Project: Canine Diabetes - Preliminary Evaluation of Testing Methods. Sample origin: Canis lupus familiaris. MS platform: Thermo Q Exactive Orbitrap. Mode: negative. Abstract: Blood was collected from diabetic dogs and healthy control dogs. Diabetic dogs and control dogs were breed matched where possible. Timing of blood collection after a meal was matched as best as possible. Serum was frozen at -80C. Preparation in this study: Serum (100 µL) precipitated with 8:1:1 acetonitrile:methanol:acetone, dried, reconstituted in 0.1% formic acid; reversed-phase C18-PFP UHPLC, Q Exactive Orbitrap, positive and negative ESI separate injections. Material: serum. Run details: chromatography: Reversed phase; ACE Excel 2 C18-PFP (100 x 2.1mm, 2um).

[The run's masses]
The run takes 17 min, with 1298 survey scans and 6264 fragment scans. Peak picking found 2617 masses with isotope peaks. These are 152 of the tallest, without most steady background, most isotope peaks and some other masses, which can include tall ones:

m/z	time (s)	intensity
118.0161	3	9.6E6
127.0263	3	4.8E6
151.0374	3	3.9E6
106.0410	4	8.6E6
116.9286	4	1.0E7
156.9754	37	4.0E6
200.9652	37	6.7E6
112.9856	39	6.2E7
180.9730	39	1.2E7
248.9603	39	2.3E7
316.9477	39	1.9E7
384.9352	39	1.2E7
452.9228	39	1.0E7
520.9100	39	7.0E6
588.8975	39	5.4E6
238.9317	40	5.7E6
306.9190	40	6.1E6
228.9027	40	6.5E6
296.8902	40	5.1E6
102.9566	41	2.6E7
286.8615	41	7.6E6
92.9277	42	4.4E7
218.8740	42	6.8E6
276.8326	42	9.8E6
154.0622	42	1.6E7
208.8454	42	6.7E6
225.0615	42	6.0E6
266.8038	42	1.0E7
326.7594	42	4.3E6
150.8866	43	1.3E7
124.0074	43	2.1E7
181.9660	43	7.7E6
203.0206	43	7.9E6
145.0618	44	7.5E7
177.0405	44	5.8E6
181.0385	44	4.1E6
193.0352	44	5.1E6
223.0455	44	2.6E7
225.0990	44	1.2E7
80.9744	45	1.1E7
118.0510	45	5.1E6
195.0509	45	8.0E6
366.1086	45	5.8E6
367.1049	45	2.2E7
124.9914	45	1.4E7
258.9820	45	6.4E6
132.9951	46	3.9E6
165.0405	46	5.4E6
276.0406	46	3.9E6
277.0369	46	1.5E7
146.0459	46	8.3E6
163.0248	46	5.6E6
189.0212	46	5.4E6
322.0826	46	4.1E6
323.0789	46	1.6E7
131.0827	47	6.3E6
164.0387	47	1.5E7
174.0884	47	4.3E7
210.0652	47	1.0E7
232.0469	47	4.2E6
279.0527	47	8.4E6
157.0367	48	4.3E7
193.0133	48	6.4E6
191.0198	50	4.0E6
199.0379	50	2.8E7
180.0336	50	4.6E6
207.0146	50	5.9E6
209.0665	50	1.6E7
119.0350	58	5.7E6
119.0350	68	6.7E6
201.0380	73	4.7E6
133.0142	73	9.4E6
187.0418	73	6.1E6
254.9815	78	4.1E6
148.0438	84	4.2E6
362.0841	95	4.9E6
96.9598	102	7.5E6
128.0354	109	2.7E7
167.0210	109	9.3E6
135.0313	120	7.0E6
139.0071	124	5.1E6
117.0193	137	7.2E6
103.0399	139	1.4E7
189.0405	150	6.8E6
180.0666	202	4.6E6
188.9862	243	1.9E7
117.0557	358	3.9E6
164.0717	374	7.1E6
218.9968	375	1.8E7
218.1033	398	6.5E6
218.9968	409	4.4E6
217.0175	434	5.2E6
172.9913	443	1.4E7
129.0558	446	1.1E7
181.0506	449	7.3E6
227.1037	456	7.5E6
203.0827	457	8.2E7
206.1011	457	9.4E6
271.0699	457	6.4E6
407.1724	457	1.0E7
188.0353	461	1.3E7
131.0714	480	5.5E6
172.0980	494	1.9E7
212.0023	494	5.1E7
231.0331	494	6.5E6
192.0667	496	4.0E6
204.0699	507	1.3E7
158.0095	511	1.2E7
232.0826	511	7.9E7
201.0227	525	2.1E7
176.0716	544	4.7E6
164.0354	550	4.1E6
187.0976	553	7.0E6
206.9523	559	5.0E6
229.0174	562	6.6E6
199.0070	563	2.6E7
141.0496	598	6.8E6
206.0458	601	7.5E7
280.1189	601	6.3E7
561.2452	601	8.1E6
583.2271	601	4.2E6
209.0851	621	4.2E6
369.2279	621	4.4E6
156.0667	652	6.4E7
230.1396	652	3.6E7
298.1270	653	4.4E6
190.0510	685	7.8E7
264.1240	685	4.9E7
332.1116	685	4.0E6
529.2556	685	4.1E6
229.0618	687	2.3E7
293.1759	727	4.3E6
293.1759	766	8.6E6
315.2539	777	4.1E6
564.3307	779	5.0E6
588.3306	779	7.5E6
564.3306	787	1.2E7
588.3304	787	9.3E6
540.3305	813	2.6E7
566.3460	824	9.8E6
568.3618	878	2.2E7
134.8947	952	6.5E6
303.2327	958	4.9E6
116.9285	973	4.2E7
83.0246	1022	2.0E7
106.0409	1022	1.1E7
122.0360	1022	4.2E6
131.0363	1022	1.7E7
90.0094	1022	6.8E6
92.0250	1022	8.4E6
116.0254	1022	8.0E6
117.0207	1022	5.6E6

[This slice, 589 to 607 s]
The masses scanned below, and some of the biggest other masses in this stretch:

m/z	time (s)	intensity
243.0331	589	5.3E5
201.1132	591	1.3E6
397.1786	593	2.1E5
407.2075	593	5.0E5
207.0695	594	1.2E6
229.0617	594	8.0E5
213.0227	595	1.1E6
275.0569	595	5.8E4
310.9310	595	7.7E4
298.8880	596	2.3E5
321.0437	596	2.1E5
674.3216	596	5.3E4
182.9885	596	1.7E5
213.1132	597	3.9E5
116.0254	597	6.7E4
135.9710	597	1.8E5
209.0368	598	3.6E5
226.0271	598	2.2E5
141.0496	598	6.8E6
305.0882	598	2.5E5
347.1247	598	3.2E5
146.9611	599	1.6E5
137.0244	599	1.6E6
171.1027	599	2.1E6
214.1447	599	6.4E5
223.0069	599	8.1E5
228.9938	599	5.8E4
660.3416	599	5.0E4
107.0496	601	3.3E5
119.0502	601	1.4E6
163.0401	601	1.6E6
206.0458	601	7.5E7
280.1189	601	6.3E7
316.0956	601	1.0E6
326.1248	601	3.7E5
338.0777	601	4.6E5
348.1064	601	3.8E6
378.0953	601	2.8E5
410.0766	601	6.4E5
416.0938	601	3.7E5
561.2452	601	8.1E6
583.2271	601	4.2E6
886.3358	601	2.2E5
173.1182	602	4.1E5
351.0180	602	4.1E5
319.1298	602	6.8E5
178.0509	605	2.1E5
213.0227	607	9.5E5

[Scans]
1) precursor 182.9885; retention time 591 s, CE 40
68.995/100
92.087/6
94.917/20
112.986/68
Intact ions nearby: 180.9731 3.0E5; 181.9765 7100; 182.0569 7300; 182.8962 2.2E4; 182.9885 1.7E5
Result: Composition C3HF6O2-; not identified further.
Peaks: m/z 112.986 C2F3O2- (CHF3 lost); m/z 68.995 CF3-

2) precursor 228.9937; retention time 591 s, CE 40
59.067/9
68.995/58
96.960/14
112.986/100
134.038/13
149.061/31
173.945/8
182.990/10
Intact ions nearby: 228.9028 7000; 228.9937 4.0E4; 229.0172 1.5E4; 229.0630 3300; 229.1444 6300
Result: Tentative composition C4H3F6O4-. Class: Organooxygen compounds. Another ion of the same compound would help confirm this.
Peaks: m/z 182.990 C3HF6O2- (CH2O2 lost); m/z 112.986 C2F3O2-; m/z 68.995 CF3-

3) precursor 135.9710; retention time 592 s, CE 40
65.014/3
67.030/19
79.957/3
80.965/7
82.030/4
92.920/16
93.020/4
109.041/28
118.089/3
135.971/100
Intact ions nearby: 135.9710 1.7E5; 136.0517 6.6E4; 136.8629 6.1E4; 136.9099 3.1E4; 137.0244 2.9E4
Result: Likely formula C2H3NO4S ([M-H]-, ion C2H2NO4S-).

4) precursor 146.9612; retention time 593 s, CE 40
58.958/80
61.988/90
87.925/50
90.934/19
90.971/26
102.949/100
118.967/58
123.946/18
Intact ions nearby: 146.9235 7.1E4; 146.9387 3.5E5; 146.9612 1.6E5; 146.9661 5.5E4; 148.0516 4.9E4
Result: Reads as inorganic or metal-containing ion. The spectrum may be mixed.

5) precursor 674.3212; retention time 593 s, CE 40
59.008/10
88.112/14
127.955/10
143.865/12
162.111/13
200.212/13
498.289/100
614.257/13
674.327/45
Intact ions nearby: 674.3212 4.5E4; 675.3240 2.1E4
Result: Tentative composition C32H52NO12S-.
Peaks: m/z 674.327 precursor; m/z 498.289 C26H44NO6S-; m/z 88.112 C5H14N-
Structure candidates for C32H53NO12S [M-H]-, most likely first: CC(CCC(=O)NCCS(=O)(=O)O)C1CCC2C3CCC4CC(OC5OC(C(=O)O)C(O)C(O)C5O)CCC4(C)C3CC(O)C12C: 0.20; none of these: 0.80

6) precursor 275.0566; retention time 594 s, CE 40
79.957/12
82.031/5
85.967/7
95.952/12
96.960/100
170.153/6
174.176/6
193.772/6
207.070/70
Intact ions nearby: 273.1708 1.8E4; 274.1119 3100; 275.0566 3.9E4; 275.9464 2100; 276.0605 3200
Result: Tentative composition C9H16NaO6S-. Another ion of the same compound would help confirm this.
Peaks: m/z 207.070 C8H15O4S- (CHNaO2 lost); m/z 96.960 HO4S-

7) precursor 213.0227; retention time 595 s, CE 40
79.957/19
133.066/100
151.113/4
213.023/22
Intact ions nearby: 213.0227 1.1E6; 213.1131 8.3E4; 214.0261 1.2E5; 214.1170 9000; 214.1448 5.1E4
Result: Likely formula C9H10O4S ([M-H]-, ion C9H9O4S-).
Peaks: m/z 213.023 precursor; m/z 133.066 C9H9O- (SO3 lost)
Structure candidates for C9H10O4S [M-H]-, most likely first: (4-prop-1-enylphenyl) hydrogen sulfate, CC=Cc1ccc(OS(=O)(=O)O)cc1 (in silico): 0.13; none of these: 0.87

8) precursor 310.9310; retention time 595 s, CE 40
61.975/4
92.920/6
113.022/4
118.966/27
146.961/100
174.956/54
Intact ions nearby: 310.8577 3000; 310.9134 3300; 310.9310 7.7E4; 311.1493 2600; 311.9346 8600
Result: Reads as inorganic or metal-containing ion. A better scan would help confirm this.

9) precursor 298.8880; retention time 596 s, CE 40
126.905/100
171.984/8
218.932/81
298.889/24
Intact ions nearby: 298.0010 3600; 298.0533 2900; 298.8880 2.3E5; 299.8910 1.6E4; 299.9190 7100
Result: Reads as inorganic or metal-containing ion.

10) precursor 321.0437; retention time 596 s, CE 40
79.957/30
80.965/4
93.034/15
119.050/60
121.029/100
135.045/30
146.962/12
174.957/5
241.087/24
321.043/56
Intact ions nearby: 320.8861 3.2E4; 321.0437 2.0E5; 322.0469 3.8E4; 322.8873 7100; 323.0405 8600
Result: Tentatively O=S(=O)(O)Oc1ccc(C2COc3cc(O)ccc3C2)cc1 or a related isomer (C15H14O6S, [M-H]-).
Peaks: m/z 321.043 precursor; m/z 241.087 C15H13O3- (SO3 lost); m/z 135.045 C8H7O2-; m/z 121.029 C7H5O2-; m/z 119.050 C8H7O-; m/z 93.034 C6H5O-; m/z 80.965 HO3S-
Structure candidates for C15H14O6S [M-H]-, most likely first: O=S(=O)(O)Oc1ccc(C2COc3cc(O)ccc3C2)cc1: 0.29; O=S(=O)(O)Oc1ccc(C2CCc3ccc(O)cc3O2)cc1 (in silico): 0.03; none of these: 0.68

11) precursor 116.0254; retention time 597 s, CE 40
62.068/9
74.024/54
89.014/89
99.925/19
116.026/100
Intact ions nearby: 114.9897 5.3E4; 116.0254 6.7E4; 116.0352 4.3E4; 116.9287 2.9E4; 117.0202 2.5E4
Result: Likely formula C6H3N3 ([M-H]-, ion C6H2N3-).
Structure candidates for C6H3N3 [M-H]-, most likely first: prop-1-ene-1,1,3-tricarbonitrile, N#CCC=C(C#N)C#N: 0.10; 1H-pyrrole-3,4-dicarbonitrile, N#Cc1c[nH]cc1C#N: 0.04; 1H-pyrrole-2,3-dicarbonitrile, N#Cc1cc[nH]c1C#N: 0.03; none of these: 0.83

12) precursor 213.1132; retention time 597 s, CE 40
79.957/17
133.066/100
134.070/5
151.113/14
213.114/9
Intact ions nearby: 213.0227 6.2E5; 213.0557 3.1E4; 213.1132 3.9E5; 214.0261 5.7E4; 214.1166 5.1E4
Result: Likely formula C11H18O4 ([M-H]-, ion C11H17O4-). The spectrum may be mixed.
Peaks: m/z 213.114 precursor; m/z 151.113 C10H15O- (CH2O3 lost); m/z 133.066 C9H9O-

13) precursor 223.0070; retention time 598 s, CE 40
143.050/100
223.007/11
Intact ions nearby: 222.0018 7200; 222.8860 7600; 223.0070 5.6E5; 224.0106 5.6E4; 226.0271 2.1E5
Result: Likely formula C10H8O4S ([M-H]-, ion C10H7O4S-).
Peaks: m/z 223.007 precursor; m/z 143.050 C10H7O- (SO3 lost)
Structure candidates for C10H8O4S [M-H]-, most likely first: 2-naphthyl sulfate, O=S(=O)(O)Oc1ccc2ccccc2c1: 0.19; naphthalen-1-yl hydrogen sulfate, O=S(=O)(O)Oc1cccc2ccccc12: 0.09; none of these: 0.72

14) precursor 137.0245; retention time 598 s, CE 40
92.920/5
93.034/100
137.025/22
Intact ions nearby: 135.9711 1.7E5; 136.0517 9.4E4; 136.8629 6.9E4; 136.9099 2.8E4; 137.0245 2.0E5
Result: Likely formula C7H6O3 ([M-H]-, ion C7H5O3-).
Peaks: m/z 137.025 precursor; m/z 93.034 C6H5O- (CO2 lost)
Structure candidates for C7H6O3 [M-H]-, most likely first: Salicylic acid, O=C(O)c1ccccc1O: 0.18; 4-Hydroxybenzoic acid, O=C(O)c1ccc(O)cc1: 0.18; 3-hydroxybenzoic acid, O=C(O)c1cccc(O)c1: 0.05; none of these: 0.59

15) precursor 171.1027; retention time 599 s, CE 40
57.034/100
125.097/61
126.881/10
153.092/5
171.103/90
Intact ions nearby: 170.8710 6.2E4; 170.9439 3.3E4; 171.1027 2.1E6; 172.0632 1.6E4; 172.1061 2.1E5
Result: Composition C9H15O3-; not identified further.
Peaks: m/z 171.103 precursor; m/z 153.092 C9H13O2- (H2O lost); m/z 125.097 C8H13O- (CH2O2 lost); m/z 57.034 C3H5O-

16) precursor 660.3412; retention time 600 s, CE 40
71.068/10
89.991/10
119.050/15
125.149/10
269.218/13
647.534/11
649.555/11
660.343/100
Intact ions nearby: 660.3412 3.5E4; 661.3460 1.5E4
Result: Tentative composition C32H54NO11S-. A better scan would help confirm this.

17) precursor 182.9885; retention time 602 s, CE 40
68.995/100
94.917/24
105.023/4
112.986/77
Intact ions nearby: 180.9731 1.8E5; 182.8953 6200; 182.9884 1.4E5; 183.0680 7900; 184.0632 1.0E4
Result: Composition C3HF6O2-; not identified further.
Peaks: m/z 112.986 C2F3O2- (CHF3 lost); m/z 68.995 CF3-

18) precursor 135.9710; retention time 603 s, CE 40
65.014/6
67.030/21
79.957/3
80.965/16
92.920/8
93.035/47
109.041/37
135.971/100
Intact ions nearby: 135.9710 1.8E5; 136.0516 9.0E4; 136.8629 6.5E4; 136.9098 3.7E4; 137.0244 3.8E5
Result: Tentative composition C2H2NO4S-. A better scan would help confirm this.

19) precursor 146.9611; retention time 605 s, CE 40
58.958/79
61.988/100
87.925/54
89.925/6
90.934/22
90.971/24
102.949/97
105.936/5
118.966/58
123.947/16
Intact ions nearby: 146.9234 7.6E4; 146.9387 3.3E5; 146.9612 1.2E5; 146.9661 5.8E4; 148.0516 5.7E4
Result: Reads as inorganic or metal-containing ion. The spectrum may be mixed.

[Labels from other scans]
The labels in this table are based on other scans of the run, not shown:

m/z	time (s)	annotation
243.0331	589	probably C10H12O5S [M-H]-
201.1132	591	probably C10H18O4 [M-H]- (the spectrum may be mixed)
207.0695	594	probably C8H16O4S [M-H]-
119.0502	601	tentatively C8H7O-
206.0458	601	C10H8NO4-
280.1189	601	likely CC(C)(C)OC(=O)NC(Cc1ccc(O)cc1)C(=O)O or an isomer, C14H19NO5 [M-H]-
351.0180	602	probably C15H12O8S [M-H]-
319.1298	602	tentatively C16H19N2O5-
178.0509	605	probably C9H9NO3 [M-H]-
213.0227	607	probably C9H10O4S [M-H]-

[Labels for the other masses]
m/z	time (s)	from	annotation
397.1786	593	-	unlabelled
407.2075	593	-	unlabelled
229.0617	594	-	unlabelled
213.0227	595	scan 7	probably C9H10O4S [M-H]-
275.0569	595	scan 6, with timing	probably [M-H+HCOONa]- of the molecule that gives 207.0695 (C8H16O4S)
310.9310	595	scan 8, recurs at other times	probably an inorganic or metal-containing ion (perhaps background, or a peak's tail)
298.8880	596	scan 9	probably an inorganic or metal-containing ion
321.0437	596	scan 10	tentatively O=S(=O)(O)Oc1ccc(C2COc3cc(O)ccc3C2)cc1 or an isomer, C15H14O6S [M-H]-
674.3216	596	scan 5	tentatively C32H52NO12S-
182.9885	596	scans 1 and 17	C3HF6O2-
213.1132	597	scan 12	probably C11H18O4 [M-H]- (the spectrum may be mixed)
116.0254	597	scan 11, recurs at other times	probably C6H3N3 [M-H]- (perhaps background, or a peak's tail)
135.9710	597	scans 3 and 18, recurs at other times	probably C2H3NO4S [M-H]- (perhaps background, or a peak's tail)
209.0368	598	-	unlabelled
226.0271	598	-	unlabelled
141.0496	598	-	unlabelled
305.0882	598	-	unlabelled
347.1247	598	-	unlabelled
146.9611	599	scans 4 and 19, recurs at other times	probably an inorganic or metal-containing ion (perhaps background, or a peak's tail)
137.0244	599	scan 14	probably C7H6O3 [M-H]-
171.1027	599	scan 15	C9H15O3-
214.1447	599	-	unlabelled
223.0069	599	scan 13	probably C10H8O4S [M-H]-
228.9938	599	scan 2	tentatively C4H3F6O4-
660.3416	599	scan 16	tentatively C32H54NO11S-
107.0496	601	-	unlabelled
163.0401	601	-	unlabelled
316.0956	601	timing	probably [M+Cl]- of the molecule that gives 280.1189 (likely CC(C)(C)OC(=O)NC(Cc1ccc(O)cc1)C(=O)O or an isomer)
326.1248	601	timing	probably [M+HCOO]- of the molecule that gives 280.1189 (likely CC(C)(C)OC(=O)NC(Cc1ccc(O)cc1)C(=O)O or an isomer)
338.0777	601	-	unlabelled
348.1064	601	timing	probably [M-H+HCOONa]- of the molecule that gives 280.1189 (likely CC(C)(C)OC(=O)NC(Cc1ccc(O)cc1)C(=O)O or an isomer)
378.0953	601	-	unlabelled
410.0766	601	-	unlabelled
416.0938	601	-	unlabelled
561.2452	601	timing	probably [2M-H]- of the molecule that gives 280.1189 (likely CC(C)(C)OC(=O)NC(Cc1ccc(O)cc1)C(=O)O or an isomer)
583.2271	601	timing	probably [2M+Na-2H]- of the molecule that gives 280.1189 (likely CC(C)(C)OC(=O)NC(Cc1ccc(O)cc1)C(=O)O or an isomer)
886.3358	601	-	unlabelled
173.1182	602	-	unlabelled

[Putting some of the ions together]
- At 594 s, 2 masses probably come from one molecule, C8H16O4S: 207.0695 [M-H]- and 275.0569 [M-H+HCOONa]-.
- At 601 s, 6 masses probably come from one molecule, likely CC(C)(C)OC(=O)NC(Cc1ccc(O)cc1)C(=O)O or an isomer (C14H19NO5): 280.1189 [M-H]-, 326.1248 [M+HCOO]-, 316.0956 [M+Cl]-, 348.1064 [M-H+HCOONa]-, 561.2452 [2M-H]- and 583.2271 [2M+Na-2H]-.